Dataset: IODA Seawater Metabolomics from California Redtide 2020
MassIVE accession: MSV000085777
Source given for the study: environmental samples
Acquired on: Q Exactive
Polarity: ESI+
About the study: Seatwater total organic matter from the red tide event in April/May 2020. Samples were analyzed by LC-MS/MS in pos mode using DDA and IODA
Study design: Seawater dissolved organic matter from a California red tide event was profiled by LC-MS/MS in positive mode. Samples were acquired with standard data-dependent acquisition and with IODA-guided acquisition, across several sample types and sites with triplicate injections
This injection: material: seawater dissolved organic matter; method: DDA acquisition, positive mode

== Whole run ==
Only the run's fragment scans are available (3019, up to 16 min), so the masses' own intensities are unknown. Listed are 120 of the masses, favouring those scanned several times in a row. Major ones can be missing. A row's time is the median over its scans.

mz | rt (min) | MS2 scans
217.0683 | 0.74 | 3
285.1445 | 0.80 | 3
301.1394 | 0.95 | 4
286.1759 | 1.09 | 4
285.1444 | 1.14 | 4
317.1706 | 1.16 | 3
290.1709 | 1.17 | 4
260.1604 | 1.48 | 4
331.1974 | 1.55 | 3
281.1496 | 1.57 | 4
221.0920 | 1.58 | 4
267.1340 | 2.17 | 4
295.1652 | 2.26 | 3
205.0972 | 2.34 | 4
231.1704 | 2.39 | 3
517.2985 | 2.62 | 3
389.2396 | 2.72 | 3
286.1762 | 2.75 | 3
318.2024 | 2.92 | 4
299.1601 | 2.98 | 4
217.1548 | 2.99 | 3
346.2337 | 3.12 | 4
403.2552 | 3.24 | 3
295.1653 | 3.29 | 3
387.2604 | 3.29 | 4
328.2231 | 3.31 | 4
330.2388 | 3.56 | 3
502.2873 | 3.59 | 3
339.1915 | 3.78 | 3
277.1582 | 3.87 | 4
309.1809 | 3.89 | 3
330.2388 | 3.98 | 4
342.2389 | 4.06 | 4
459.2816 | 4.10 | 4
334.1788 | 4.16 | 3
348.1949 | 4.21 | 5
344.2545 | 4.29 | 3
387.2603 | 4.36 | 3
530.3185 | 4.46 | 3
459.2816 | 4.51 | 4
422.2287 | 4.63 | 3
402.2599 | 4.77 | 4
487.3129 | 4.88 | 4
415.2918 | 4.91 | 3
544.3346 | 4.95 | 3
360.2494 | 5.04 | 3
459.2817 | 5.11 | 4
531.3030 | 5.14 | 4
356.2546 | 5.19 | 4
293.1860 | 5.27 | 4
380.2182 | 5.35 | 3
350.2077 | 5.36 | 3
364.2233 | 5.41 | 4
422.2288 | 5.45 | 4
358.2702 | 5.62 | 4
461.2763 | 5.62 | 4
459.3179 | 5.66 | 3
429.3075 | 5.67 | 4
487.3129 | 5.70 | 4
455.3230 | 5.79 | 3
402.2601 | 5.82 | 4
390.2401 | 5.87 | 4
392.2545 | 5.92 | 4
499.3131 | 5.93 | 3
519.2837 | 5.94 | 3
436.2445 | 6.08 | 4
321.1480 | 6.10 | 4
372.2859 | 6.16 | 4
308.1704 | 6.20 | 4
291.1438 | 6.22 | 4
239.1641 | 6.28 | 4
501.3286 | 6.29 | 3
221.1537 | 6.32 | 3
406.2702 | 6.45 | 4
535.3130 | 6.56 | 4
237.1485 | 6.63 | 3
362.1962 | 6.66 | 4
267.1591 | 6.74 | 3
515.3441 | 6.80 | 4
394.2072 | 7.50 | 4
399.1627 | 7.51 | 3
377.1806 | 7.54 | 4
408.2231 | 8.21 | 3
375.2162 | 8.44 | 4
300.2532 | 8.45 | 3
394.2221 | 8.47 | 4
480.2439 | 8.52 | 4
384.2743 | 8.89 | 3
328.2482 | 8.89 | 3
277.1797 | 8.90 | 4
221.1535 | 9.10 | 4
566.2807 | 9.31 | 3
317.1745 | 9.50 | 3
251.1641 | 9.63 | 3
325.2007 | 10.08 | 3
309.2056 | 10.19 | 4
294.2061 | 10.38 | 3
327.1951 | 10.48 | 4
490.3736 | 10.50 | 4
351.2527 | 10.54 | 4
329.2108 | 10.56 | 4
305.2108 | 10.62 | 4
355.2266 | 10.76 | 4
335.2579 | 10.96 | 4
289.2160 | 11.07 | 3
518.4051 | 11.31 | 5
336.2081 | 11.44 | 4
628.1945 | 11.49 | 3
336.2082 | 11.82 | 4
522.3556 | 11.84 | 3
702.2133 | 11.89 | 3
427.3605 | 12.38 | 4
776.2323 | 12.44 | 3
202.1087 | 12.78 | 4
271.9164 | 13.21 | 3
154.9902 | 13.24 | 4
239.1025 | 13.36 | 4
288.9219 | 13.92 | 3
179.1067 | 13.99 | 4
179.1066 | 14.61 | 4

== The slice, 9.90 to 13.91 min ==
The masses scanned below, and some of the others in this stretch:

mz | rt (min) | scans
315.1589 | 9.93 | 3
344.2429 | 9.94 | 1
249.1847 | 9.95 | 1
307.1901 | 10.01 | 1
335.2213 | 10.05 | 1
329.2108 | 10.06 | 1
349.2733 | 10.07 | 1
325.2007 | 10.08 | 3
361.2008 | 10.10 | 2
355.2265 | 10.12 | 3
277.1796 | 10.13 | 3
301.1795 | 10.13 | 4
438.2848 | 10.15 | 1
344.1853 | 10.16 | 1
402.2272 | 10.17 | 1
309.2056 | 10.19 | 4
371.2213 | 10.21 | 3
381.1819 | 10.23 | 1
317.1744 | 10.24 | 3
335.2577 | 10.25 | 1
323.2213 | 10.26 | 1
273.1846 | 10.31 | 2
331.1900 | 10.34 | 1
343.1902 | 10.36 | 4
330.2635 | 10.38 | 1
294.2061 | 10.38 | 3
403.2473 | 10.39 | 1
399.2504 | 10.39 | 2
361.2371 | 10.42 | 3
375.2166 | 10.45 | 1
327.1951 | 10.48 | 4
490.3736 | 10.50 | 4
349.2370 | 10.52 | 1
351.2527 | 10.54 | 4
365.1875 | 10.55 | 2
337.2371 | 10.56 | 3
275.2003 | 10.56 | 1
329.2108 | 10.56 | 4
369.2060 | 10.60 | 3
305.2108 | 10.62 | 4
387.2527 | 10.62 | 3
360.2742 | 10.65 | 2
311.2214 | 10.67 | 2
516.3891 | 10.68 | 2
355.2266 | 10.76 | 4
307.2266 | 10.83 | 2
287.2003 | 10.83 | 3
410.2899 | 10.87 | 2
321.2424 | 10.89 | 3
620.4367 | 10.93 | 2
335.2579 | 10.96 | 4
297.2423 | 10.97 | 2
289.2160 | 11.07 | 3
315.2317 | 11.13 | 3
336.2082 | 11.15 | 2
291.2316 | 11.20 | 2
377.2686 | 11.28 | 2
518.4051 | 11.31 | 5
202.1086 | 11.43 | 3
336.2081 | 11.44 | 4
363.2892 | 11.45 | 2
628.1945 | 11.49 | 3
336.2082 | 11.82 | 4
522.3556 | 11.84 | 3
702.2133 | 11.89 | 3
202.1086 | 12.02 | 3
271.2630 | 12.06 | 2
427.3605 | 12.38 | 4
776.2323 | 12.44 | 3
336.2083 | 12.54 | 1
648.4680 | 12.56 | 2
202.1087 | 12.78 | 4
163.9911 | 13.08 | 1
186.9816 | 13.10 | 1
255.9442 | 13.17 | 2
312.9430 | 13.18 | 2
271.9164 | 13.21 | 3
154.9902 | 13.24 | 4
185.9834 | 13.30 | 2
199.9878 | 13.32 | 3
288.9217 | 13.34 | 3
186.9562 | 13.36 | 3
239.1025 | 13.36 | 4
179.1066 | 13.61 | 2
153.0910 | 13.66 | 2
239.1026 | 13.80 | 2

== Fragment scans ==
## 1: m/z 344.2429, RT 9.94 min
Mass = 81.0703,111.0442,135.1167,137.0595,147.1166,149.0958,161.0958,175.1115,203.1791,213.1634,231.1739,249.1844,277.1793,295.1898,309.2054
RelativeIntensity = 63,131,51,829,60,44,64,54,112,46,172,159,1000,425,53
Likely formula C18H30O5 ([M+NH4]+, ion C18H34NO5+).

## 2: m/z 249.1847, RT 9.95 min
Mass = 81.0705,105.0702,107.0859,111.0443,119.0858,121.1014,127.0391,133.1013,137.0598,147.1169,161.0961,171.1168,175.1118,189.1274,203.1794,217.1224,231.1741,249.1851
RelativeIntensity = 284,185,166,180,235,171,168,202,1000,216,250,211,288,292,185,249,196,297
The ion is C16H25O2+.
Peak assignments: m/z 249.1851 precursor; m/z 231.1741 C16H23O+ (loss of H2O); m/z 203.1794 C15H23+ (loss of CH2O2); m/z 189.1274 C13H17O+ (loss of C3H8O); m/z 175.1118 C12H15O+ (loss of C4H10O); m/z 171.1168 C13H15+; m/z 161.0961 C11H13O+ (loss of C5H12O); m/z 147.1169 C11H15+; m/z 137.0598 C8H9O2+; m/z 133.1013 C10H13+; m/z 121.1014 C9H13+; m/z 119.0858 C9H11+; m/z 111.0443 C6H7O2+; m/z 107.0859 C8H11+; m/z 105.0702 C8H9+; m/z 81.0705 C6H9+

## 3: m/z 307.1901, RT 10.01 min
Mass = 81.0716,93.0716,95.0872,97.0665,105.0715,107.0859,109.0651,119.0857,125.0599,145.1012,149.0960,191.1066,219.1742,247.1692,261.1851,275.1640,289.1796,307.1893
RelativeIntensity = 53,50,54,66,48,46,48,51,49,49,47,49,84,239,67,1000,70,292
The ion is C18H27O4+.
Peak assignments: m/z 307.1893 precursor; m/z 289.1796 C18H25O3+ (loss of H2O); m/z 275.1640 C17H23O3+ (loss of CH4O); m/z 261.1851 C17H25O2+ (loss of CH2O2); m/z 247.1692 C16H23O2+ (loss of C2H4O2); m/z 219.1742 C15H23O+ (loss of C3H4O3); m/z 191.1066 C12H15O2+; m/z 149.0960 C10H13O+; m/z 145.1012 C11H13+; m/z 125.0599 C7H9O2+; m/z 119.0857 C9H11+; m/z 109.0651 C7H9O+; m/z 107.0859 C8H11+

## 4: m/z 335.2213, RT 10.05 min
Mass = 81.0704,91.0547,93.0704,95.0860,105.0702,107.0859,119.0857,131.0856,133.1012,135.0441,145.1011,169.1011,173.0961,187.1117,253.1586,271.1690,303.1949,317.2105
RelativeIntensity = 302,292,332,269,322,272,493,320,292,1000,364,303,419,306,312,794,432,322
Likely formula C20H30O4 ([M+H]+, ion C20H31O4+).
Possible structures for C20H30O4 [M+H]+ (probability): dimethyl octadeca-4,14-diynedioate, COC(=O)CCC#CCCCCCCCCC#CCCC(=O)OC 0.11; other 0.89
Peak assignments: m/z 317.2105 C20H29O3+ (loss of H2O); m/z 271.1690 C18H23O2+; m/z 253.1586 C18H21O+; m/z 187.1117 C13H15O+; m/z 173.0961 C12H13O+; m/z 169.1011 C13H13+; m/z 145.1011 C11H13+; m/z 135.0441 C8H7O2+; m/z 133.1012 C10H13+; m/z 131.0856 C10H11+; m/z 119.0857 C9H11+; m/z 107.0859 C8H11+; m/z 105.0702 C8H9+; m/z 95.0860 C7H11+; m/z 93.0704 C7H9+; m/z 91.0547 C7H7+; m/z 81.0704 C6H9+

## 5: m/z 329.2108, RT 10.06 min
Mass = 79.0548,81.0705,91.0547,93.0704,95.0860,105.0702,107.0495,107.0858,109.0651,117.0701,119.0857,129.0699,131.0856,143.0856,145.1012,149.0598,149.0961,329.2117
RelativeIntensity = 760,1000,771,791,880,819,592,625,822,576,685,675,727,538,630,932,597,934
The ion is C21H29O3+.
Peak assignments: m/z 329.2117 precursor; m/z 149.0961 C10H13O+; m/z 149.0598 C9H9O2+; m/z 145.1012 C11H13+; m/z 143.0856 C11H11+; m/z 131.0856 C10H11+; m/z 129.0699 C10H9+; m/z 119.0857 C9H11+; m/z 117.0701 C9H9+; m/z 109.0651 C7H9O+; m/z 107.0858 C8H11+; m/z 107.0495 C7H7O+; m/z 105.0702 C8H9+; m/z 95.0860 C7H11+; m/z 93.0704 C7H9+; m/z 91.0547 C7H7+; m/z 81.0705 C6H9+; m/z 79.0548 C6H7+

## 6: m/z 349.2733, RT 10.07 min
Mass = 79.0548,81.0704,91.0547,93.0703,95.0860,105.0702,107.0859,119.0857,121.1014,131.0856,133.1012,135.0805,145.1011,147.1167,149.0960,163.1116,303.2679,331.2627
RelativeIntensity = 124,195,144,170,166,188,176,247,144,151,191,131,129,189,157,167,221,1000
The ion is C22H37O3+.
Possible structures for C22H36O3 [M+H]+ (probability): CC=Cc1oc(CCCCCCCCCCCCC(=O)O)c(C)c1C (in silico) 0.06; CCCC=Cc1oc(CCCCCCCCCCC(=O)O)c(C)c1C 0.06; other 0.88
Peak assignments: m/z 331.2627 C22H35O2+ (loss of H2O); m/z 303.2679 C21H35O+ (loss of CH2O2); m/z 163.1116 C11H15O+; m/z 149.0960 C10H13O+; m/z 147.1167 C11H15+; m/z 145.1011 C11H13+; m/z 135.0805 C9H11O+; m/z 133.1012 C10H13+; m/z 131.0856 C10H11+; m/z 121.1014 C9H13+; m/z 119.0857 C9H11+; m/z 107.0859 C8H11+; m/z 105.0702 C8H9+; m/z 95.0860 C7H11+; m/z 93.0703 C7H9+; m/z 91.0547 C7H7+; m/z 81.0704 C6H9+; m/z 79.0548 C6H7+

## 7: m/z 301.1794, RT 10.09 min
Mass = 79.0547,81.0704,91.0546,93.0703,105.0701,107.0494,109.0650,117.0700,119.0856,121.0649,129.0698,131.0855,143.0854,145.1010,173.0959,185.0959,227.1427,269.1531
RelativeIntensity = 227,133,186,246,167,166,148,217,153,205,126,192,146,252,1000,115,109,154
The ion is C19H25O3+.
Peak assignments: m/z 269.1531 C18H21O2+ (loss of CH4O); m/z 227.1427 C16H19O+ (loss of C3H6O2); m/z 185.0959 C13H13O+; m/z 173.0959 C12H13O+; m/z 145.1010 C11H13+; m/z 143.0854 C11H11+; m/z 131.0855 C10H11+; m/z 129.0698 C10H9+; m/z 121.0649 C8H9O+; m/z 119.0856 C9H11+; m/z 117.0700 C9H9+; m/z 109.0650 C7H9O+; m/z 107.0494 C7H7O+; m/z 105.0701 C8H9+; m/z 93.0703 C7H9+; m/z 91.0546 C7H7+; m/z 81.0704 C6H9+; m/z 79.0547 C6H7+

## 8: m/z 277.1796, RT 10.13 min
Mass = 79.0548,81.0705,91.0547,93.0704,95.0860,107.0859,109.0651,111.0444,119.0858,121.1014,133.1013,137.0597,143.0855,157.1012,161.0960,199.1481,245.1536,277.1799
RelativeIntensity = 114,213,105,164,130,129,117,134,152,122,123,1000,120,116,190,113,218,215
The ion is C17H25O3+.
Peak assignments: m/z 277.1799 precursor; m/z 245.1536 C16H21O2+ (loss of CH4O); m/z 199.1481 C15H19+ (loss of C2H6O3); m/z 161.0960 C11H13O+; m/z 157.1012 C12H13+; m/z 143.0855 C11H11+; m/z 137.0597 C8H9O2+; m/z 133.1013 C10H13+; m/z 121.1014 C9H13+; m/z 119.0858 C9H11+; m/z 111.0444 C6H7O2+; m/z 109.0651 C7H9O+; m/z 107.0859 C8H11+; m/z 95.0860 C7H11+; m/z 93.0704 C7H9+; m/z 91.0547 C7H7+; m/z 81.0705 C6H9+; m/z 79.0548 C6H7+

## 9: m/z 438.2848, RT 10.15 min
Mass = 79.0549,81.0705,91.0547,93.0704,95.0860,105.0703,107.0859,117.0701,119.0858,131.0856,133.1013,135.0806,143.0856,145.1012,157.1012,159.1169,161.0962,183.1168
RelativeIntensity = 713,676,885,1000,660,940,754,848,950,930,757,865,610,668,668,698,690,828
The ion is C24H40NO6+.
Peak assignments: m/z 183.1168 C14H15+; m/z 161.0962 C11H13O+; m/z 159.1169 C12H15+; m/z 157.1012 C12H13+; m/z 145.1012 C11H13+; m/z 143.0856 C11H11+; m/z 135.0806 C9H11O+; m/z 133.1013 C10H13+; m/z 131.0856 C10H11+; m/z 119.0858 C9H11+; m/z 117.0701 C9H9+; m/z 107.0859 C8H11+; m/z 105.0703 C8H9+; m/z 95.0860 C7H11+; m/z 93.0704 C7H9+; m/z 91.0547 C7H7+; m/z 81.0705 C6H9+; m/z 79.0549 C6H7+

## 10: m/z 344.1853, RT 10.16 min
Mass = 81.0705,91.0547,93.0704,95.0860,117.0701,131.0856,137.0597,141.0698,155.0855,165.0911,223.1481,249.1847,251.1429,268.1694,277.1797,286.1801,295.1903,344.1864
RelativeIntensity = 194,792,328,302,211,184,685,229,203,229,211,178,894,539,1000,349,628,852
The ion is C20H26NO4+.
Peak assignments: m/z 344.1864 precursor; m/z 286.1801 C18H24NO2+ (loss of C2H2O2); m/z 277.1797 C17H25O3+ (loss of C3HNO); m/z 268.1694 C18H22NO+ (loss of C2H4O3); m/z 251.1429 C18H19O+ (loss of C2H7NO3); m/z 223.1481 C17H19+; m/z 165.0911 C10H13O2+; m/z 155.0855 C12H11+; m/z 141.0698 C11H9+; m/z 137.0597 C8H9O2+; m/z 131.0856 C10H11+; m/z 117.0701 C9H9+; m/z 95.0860 C7H11+; m/z 93.0704 C7H9+; m/z 91.0547 C7H7+; m/z 81.0705 C6H9+

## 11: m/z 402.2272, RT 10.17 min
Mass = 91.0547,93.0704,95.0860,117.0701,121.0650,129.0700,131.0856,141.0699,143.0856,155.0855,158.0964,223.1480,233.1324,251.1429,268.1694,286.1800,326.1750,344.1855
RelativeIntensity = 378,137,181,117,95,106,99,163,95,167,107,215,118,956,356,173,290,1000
The ion is C23H32NO5+.
Peak assignments: m/z 344.1855 C20H26NO4+ (loss of C3H6O); m/z 326.1750 C20H24NO3+ (loss of C3H8O2); m/z 286.1800 C18H24NO2+; m/z 268.1694 C18H22NO+; m/z 251.1429 C18H19O+; m/z 223.1480 C17H19+; m/z 158.0964 C11H12N+; m/z 155.0855 C12H11+; m/z 143.0856 C11H11+; m/z 141.0699 C11H9+; m/z 131.0856 C10H11+; m/z 129.0700 C10H9+; m/z 121.0650 C8H9O+; m/z 117.0701 C9H9+; m/z 95.0860 C7H11+; m/z 93.0704 C7H9+; m/z 91.0547 C7H7+

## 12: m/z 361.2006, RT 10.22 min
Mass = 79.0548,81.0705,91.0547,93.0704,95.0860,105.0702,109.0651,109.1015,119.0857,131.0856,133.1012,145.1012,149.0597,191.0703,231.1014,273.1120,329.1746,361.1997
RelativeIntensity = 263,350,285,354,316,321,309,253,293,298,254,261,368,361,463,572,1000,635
The ion is C21H29O5+.
Peak assignments: m/z 361.1997 precursor; m/z 329.1746 C20H25O4+ (loss of CH4O); m/z 273.1120 C16H17O4+ (loss of C5H12O); m/z 231.1014 C14H15O3+; m/z 191.0703 C11H11O3+; m/z 149.0597 C9H9O2+; m/z 145.1012 C11H13+; m/z 133.1012 C10H13+; m/z 131.0856 C10H11+; m/z 119.0857 C9H11+; m/z 109.1015 C8H13+; m/z 109.0651 C7H9O+; m/z 105.0702 C8H9+; m/z 95.0860 C7H11+; m/z 93.0704 C7H9+; m/z 91.0547 C7H7+; m/z 81.0705 C6H9+; m/z 79.0548 C6H7+

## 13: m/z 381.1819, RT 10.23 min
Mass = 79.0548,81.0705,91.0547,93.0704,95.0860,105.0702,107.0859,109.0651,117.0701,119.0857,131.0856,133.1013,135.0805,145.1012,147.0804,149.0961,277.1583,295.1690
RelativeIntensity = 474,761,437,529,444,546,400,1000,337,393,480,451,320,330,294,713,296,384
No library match. Candidate ion formulas, none certain: C22H25N2O4+ 0.12. Low-mass fragments fit 149.0961 C10H13O+, 145.1012 C11H13+, 135.0805 C9H11O+, 133.1013 C10H13+, 131.0856 C10H11+, 119.0857 C9H11+, 117.0701 C9H9+, 109.0651 C7H9O+, 107.0859 C8H11+, 105.0702 C8H9+, 95.0860 C7H11+, 93.0704 C7H9+, 91.0547 C7H7+, 81.0705 C6H9+, 79.0548 C6H7+.

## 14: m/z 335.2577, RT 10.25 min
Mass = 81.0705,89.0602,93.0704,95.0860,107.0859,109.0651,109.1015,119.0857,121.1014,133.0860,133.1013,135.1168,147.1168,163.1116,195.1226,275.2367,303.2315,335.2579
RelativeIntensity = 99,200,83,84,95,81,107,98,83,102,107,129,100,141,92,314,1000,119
The ion is C21H35O3+.
Peak assignments: m/z 335.2579 precursor; m/z 303.2315 C20H31O2+ (loss of CH4O); m/z 275.2367 C19H31O+ (loss of C2H4O2); m/z 163.1116 C11H15O+; m/z 147.1168 C11H15+; m/z 135.1168 C10H15+; m/z 133.1013 C10H13+; m/z 121.1014 C9H13+; m/z 119.0857 C9H11+; m/z 109.1015 C8H13+; m/z 109.0651 C7H9O+; m/z 107.0859 C8H11+; m/z 95.0860 C7H11+; m/z 93.0704 C7H9+; m/z 81.0705 C6H9+

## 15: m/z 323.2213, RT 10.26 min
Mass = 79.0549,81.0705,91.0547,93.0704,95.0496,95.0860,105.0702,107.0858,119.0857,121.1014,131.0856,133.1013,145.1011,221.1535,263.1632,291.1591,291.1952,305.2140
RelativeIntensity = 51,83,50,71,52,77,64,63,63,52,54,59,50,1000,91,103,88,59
The ion is C19H31O4+.
Peak assignments: m/z 291.1952 C18H27O3+ (loss of CH4O); m/z 221.1535 C14H21O2+; m/z 145.1011 C11H13+; m/z 133.1013 C10H13+; m/z 131.0856 C10H11+; m/z 121.1014 C9H13+; m/z 119.0857 C9H11+; m/z 107.0858 C8H11+; m/z 105.0702 C8H9+; m/z 95.0860 C7H11+; m/z 95.0496 C6H7O+; m/z 93.0704 C7H9+; m/z 91.0547 C7H7+; m/z 81.0705 C6H9+; m/z 79.0549 C6H7+

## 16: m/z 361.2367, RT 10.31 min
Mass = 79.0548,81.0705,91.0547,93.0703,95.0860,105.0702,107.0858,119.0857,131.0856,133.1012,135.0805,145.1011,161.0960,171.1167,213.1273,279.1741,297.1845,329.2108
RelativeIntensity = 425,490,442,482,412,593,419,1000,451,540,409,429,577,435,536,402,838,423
Likely formula C22H32O4 ([M+H]+, ion C22H33O4+).
Peak assignments: m/z 329.2108 C21H29O3+ (loss of CH4O); m/z 297.1845 C20H25O2+; m/z 279.1741 C20H23O+; m/z 213.1273 C15H17O+; m/z 171.1167 C13H15+; m/z 161.0960 C11H13O+; m/z 145.1011 C11H13+; m/z 135.0805 C9H11O+; m/z 133.1012 C10H13+; m/z 131.0856 C10H11+; m/z 119.0857 C9H11+; m/z 107.0858 C8H11+; m/z 105.0702 C8H9+; m/z 95.0860 C7H11+; m/z 93.0703 C7H9+; m/z 91.0547 C7H7+; m/z 81.0705 C6H9+; m/z 79.0548 C6H7+

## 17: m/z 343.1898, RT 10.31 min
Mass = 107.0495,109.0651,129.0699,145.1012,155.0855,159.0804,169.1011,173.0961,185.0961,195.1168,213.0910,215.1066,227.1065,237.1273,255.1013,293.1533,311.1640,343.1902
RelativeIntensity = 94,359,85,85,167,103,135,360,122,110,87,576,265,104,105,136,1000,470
The ion is C21H27O4+.
Peak assignments: m/z 343.1902 precursor; m/z 311.1640 C20H23O3+ (loss of CH4O); m/z 293.1533 C20H21O2+; m/z 255.1013 C16H15O3+ (loss of C5H12O); m/z 237.1273 C17H17O+; m/z 227.1065 C15H15O2+; m/z 215.1066 C14H15O2+; m/z 213.0910 C14H13O2+; m/z 195.1168 C15H15+; m/z 185.0961 C13H13O+; m/z 173.0961 C12H13O+; m/z 169.1011 C13H13+; m/z 159.0804 C11H11O+; m/z 155.0855 C12H11+; m/z 145.1012 C11H13+; m/z 129.0699 C10H9+; m/z 109.0651 C7H9O+; m/z 107.0495 C7H7O+

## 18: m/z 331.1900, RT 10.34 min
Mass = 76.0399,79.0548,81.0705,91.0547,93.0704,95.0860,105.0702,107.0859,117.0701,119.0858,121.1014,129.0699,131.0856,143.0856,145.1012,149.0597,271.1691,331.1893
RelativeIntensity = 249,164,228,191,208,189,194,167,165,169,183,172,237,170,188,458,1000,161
The ion is C20H27O4+.
Peak assignments: m/z 331.1893 precursor; m/z 271.1691 C18H23O2+ (loss of C2H4O2); m/z 149.0597 C9H9O2+; m/z 145.1012 C11H13+; m/z 143.0856 C11H11+; m/z 131.0856 C10H11+; m/z 129.0699 C10H9+; m/z 121.1014 C9H13+; m/z 119.0858 C9H11+; m/z 117.0701 C9H9+; m/z 107.0859 C8H11+; m/z 105.0702 C8H9+; m/z 95.0860 C7H11+; m/z 93.0704 C7H9+; m/z 91.0547 C7H7+; m/z 81.0705 C6H9+; m/z 79.0548 C6H7+

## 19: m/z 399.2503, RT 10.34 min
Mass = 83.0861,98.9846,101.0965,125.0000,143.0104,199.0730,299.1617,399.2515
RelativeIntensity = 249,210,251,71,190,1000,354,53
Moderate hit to Tri(butoxyethyl)phosphate, C(CCC)OCCOP(=O)(OCCOCCCC)OCCOCCCC; C18H39O7P as [M+H]+. The formula is firmer than the structure.
Peak assignments: m/z 399.2515 precursor; m/z 299.1617 C12H28O6P+; m/z 199.0730 C6H16O5P+; m/z 143.0104 C2H8O5P+; m/z 125.0000 C2H6O4P+; m/z 101.0965 C6H13O+; m/z 98.9846 H4O4P+; m/z 83.0861 C6H11+

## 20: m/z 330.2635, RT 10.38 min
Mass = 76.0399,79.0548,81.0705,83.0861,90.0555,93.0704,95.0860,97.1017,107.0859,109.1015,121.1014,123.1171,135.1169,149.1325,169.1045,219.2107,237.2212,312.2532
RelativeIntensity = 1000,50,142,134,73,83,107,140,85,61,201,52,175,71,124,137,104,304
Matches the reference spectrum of 3-hydroxyhexadecanoyl glycine. Formula C18H35NO4, ion [M+H]+, structure OC(CCCCCCCCCCCCC)CC(=O)NCC(=O)O. Chain isomers are possible.
Peak assignments: m/z 312.2532 C18H34NO3+ (loss of H2O); m/z 237.2212 C16H29O+ (loss of C2H7NO3); m/z 219.2107 C16H27+; m/z 149.1325 C11H17+; m/z 135.1169 C10H15+; m/z 123.1171 C9H15+; m/z 121.1014 C9H13+; m/z 109.1015 C8H13+; m/z 107.0859 C8H11+; m/z 97.1017 C7H13+; m/z 95.0860 C7H11+; m/z 93.0704 C7H9+; m/z 83.0861 C6H11+; m/z 81.0705 C6H9+; m/z 79.0548 C6H7+; m/z 76.0399 C2H6NO2+

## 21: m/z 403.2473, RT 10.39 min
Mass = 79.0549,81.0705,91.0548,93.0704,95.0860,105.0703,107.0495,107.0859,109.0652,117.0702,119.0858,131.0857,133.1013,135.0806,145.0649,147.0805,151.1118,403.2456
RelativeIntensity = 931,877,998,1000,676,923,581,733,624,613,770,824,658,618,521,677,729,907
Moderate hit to Gamabufotalin, CC12CCC(O)CC1CCC1C2C(O)CC2(C)C(c3ccc(=O)oc3)CCC12O; C24H34O5 as [M+H]+. The formula is firmer than the structure. The spectrum does not separate it from Dehydrocholic acid (CC(CCC(=O)O)C1CCC2C3C(=O)CC4CC(=O)CCC4(C)C3CC(=O)C12C).
Peak assignments: m/z 403.2456 precursor; m/z 147.0805 C10H11O+; m/z 133.1013 C10H13+; m/z 131.0857 C10H11+; m/z 119.0858 C9H11+; m/z 117.0702 C9H9+; m/z 107.0859 C8H11+; m/z 105.0703 C8H9+; m/z 95.0860 C7H11+; m/z 93.0704 C7H9+; m/z 91.0548 C7H7+; m/z 81.0705 C6H9+; m/z 79.0549 C6H7+

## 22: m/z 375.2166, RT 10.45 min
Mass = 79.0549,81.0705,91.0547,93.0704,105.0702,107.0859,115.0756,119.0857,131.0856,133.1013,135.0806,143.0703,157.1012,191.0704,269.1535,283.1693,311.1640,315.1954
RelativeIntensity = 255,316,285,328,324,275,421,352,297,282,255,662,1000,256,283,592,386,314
The ion is C22H31O5+.
Peak assignments: m/z 315.1954 C20H27O3+ (loss of C2H4O2); m/z 311.1640 C20H23O3+; m/z 283.1693 C19H23O2+ (loss of C3H8O3); m/z 269.1535 C18H21O2+; m/z 191.0704 C11H11O3+; m/z 157.1012 C12H13+; m/z 143.0703 C7H11O3+; m/z 135.0806 C9H11O+; m/z 133.1013 C10H13+; m/z 131.0856 C10H11+; m/z 119.0857 C9H11+; m/z 115.0756 C6H11O2+; m/z 107.0859 C8H11+; m/z 105.0702 C8H9+; m/z 93.0704 C7H9+; m/z 91.0547 C7H7+; m/z 81.0705 C6H9+; m/z 79.0549 C6H7+

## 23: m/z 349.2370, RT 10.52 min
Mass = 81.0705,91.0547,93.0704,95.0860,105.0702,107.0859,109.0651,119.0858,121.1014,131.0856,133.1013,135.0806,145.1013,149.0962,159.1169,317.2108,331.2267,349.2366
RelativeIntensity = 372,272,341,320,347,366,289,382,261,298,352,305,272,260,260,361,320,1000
The ion is C21H33O4+.
Peak assignments: m/z 349.2366 precursor; m/z 331.2267 C21H31O3+ (loss of H2O); m/z 317.2108 C20H29O3+ (loss of CH4O); m/z 159.1169 C12H15+; m/z 149.0962 C10H13O+; m/z 145.1013 C11H13+; m/z 135.0806 C9H11O+; m/z 133.1013 C10H13+; m/z 131.0856 C10H11+; m/z 121.1014 C9H13+; m/z 119.0858 C9H11+; m/z 109.0651 C7H9O+; m/z 107.0859 C8H11+; m/z 105.0702 C8H9+; m/z 95.0860 C7H11+; m/z 93.0704 C7H9+; m/z 91.0547 C7H7+; m/z 81.0705 C6H9+

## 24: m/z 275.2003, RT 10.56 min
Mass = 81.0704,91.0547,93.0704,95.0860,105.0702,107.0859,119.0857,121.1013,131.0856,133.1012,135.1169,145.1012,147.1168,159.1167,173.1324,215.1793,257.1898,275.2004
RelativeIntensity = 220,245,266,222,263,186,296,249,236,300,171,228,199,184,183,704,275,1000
The ion is C18H27O2+.
Peak assignments: m/z 275.2004 precursor; m/z 257.1898 C18H25O+ (loss of H2O); m/z 215.1793 C16H23+ (loss of C2H4O2); m/z 173.1324 C13H17+; m/z 159.1167 C12H15+; m/z 147.1168 C11H15+; m/z 145.1012 C11H13+; m/z 135.1169 C10H15+; m/z 133.1012 C10H13+; m/z 131.0856 C10H11+; m/z 121.1013 C9H13+; m/z 119.0857 C9H11+; m/z 107.0859 C8H11+; m/z 105.0702 C8H9+; m/z 95.0860 C7H11+; m/z 93.0704 C7H9+; m/z 91.0547 C7H7+; m/z 81.0704 C6H9+

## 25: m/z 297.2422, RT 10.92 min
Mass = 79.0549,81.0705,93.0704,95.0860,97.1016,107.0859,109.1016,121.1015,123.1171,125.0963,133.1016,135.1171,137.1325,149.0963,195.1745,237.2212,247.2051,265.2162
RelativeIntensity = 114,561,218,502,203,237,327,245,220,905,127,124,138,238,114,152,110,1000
Tentatively the lipid FA 17:2;O methyl ester (C18H32O3, [M+H]+).
Peak assignments: m/z 265.2162 C17H29O2+ (loss of CH4O); m/z 247.2051 C17H27O+; m/z 237.2212 C16H29O+ (loss of C2H4O2); m/z 195.1745 C13H23O+; m/z 149.0963 C10H13O+; m/z 137.1325 C10H17+; m/z 135.1171 C10H15+; m/z 133.1016 C10H13+; m/z 125.0963 C8H13O+; m/z 123.1171 C9H15+; m/z 121.1015 C9H13+; m/z 109.1016 C8H13+; m/z 107.0859 C8H11+; m/z 97.1016 C7H13+; m/z 95.0860 C7H11+; m/z 93.0704 C7H9+; m/z 81.0705 C6H9+; m/z 79.0549 C6H7+

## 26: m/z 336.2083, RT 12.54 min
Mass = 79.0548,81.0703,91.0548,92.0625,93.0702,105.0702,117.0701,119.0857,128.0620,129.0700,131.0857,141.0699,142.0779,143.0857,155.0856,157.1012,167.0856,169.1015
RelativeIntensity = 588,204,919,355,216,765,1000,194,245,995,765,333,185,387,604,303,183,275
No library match. Candidate ion formulas, none certain: C19H31NO2P+ 0.71; C20H31ClNO+ 0.14. The first would be C19H30NO2P as [M+H]+. Low-mass fragments fit 169.1015 C13H13+, 157.1012 C12H13+, 155.0856 C12H11+, 143.0857 C11H11+, 141.0699 C11H9+, 131.0857 C10H11+, 129.0700 C10H9+, 119.0857 C9H11+, 117.0701 C9H9+, 105.0702 C8H9+, 93.0702 C7H9+, 91.0548 C7H7+, 81.0703 C6H9+, 79.0548 C6H7+.

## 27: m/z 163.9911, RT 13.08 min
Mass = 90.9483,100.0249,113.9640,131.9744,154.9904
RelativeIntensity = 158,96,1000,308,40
Reads as inorganic or metal-containing ion.

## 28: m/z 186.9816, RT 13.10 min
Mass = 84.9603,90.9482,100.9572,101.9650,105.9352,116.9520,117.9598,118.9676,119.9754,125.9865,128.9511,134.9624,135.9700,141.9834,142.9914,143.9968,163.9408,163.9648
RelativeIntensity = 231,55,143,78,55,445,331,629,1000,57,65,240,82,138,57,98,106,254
Reads as inorganic or metal-containing ion.

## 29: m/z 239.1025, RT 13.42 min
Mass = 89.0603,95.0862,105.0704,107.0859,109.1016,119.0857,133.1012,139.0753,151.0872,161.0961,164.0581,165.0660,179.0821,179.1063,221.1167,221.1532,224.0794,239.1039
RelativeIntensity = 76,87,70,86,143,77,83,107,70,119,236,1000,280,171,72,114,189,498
Tentative composition C11H15N2O4+.
Peak assignments: m/z 239.1039 precursor; m/z 224.0794 C10H12N2O4+•; m/z 179.0821 C9H11N2O2+ (loss of C2H4O2); m/z 165.0660 C8H9N2O2+ (loss of C3H6O2); m/z 164.0581 C8H8N2O2+•; m/z 151.0872 C8H11N2O+ (loss of C3H4O3); m/z 139.0753 C8H11O2+; m/z 133.1012 C10H13+; m/z 119.0857 C9H11+; m/z 109.1016 C8H13+; m/z 107.0859 C8H11+; m/z 105.0704 C8H9+; m/z 95.0862 C7H11+; m/z 89.0603 C4H9O2+

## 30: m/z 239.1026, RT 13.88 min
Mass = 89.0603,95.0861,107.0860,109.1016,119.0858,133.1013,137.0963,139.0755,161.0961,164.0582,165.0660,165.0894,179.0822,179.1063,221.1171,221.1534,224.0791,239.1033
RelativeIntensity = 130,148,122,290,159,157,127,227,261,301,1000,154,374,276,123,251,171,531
Tentative composition C11H15N2O4+.
Peak assignments: m/z 239.1033 precursor; m/z 224.0791 C10H12N2O4+•; m/z 179.0822 C9H11N2O2+ (loss of C2H4O2); m/z 165.0660 C8H9N2O2+ (loss of C3H6O2); m/z 164.0582 C8H8N2O2+•; m/z 139.0755 C8H11O2+; m/z 137.0963 C9H13O+; m/z 133.1013 C10H13+; m/z 119.0858 C9H11+; m/z 109.1016 C8H13+; m/z 107.0860 C8H11+; m/z 95.0861 C7H11+; m/z 89.0603 C4H9O2+

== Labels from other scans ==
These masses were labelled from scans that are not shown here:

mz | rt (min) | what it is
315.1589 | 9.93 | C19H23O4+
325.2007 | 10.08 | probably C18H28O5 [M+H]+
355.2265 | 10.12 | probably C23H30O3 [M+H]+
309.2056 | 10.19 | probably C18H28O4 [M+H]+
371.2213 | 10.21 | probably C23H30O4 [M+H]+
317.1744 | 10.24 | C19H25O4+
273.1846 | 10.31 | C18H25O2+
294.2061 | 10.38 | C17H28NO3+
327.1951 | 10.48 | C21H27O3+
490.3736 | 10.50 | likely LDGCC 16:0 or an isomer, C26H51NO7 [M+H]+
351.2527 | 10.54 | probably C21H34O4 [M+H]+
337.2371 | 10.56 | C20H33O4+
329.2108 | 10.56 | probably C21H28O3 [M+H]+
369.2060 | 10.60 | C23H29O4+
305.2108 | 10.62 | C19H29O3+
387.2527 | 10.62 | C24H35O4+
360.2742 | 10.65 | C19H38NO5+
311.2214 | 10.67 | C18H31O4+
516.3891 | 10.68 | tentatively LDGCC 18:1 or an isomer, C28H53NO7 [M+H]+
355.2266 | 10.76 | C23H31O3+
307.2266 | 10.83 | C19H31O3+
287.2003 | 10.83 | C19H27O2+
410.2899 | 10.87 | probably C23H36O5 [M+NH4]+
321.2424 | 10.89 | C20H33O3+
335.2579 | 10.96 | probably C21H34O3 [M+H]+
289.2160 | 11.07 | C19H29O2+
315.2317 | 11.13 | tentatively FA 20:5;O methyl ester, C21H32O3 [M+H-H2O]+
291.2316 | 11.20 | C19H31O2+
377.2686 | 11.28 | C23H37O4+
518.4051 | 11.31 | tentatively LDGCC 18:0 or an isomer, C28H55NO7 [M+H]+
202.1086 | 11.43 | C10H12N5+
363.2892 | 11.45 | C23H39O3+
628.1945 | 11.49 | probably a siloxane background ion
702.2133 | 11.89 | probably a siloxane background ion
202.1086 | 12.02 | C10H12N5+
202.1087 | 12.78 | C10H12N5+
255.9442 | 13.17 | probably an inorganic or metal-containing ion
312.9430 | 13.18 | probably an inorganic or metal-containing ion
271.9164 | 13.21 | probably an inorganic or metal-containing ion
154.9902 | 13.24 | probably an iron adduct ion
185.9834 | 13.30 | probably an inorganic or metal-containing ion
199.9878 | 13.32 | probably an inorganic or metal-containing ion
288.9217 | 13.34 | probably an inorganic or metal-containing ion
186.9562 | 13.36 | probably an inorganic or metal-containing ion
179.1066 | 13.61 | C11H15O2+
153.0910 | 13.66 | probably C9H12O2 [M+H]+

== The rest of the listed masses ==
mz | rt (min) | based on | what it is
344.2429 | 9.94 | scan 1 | probably C18H30O5 [M+NH4]+
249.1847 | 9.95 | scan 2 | C16H25O2+
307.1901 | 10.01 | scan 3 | C18H27O4+
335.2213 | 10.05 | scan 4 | probably C20H30O4 [M+H]+
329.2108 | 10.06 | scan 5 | C21H29O3+
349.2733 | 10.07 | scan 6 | C22H37O3+
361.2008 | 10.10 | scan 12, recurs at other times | C21H29O5+ (perhaps background, or a peak's tail)
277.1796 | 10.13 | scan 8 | C17H25O3+
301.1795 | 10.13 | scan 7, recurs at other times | C19H25O3+ (perhaps background, or a peak's tail)
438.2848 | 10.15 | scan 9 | C24H40NO6+
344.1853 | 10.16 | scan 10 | C20H26NO4+
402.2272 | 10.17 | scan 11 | C23H32NO5+
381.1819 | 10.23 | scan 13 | unknown
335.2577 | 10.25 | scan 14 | C21H35O3+
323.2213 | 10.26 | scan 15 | C19H31O4+
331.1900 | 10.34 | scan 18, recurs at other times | C20H27O4+ (perhaps background, or a peak's tail)
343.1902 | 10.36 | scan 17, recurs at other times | C21H27O4+ (perhaps background, or a peak's tail)
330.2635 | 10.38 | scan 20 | putatively 3-hydroxyhexadecanoyl glycine or an isomer, C18H35NO4 [M+H]+
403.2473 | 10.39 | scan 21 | tentatively Gamabufotalin or an isomer, C24H34O5 [M+H]+
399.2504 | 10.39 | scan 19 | tentatively Tri(butoxyethyl)phosphate or an isomer, C18H39O7P [M+H]+, usually a lab contaminant
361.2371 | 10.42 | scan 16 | probably C22H32O4 [M+H]+
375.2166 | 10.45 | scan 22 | C22H31O5+
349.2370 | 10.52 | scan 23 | C21H33O4+
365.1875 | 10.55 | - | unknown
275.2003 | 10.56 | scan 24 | C18H27O2+
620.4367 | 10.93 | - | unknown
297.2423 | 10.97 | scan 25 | tentatively FA 17:2;O methyl ester, C18H32O3 [M+H]+
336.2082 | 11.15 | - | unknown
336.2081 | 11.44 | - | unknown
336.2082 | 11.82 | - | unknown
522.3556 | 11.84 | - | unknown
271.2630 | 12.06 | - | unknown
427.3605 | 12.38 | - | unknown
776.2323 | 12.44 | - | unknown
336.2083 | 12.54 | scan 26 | unknown
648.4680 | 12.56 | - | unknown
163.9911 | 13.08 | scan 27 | probably an inorganic or metal-containing ion
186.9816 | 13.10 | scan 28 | probably an inorganic or metal-containing ion
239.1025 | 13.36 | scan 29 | tentatively C11H15N2O4+
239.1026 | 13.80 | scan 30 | tentatively C11H15N2O4+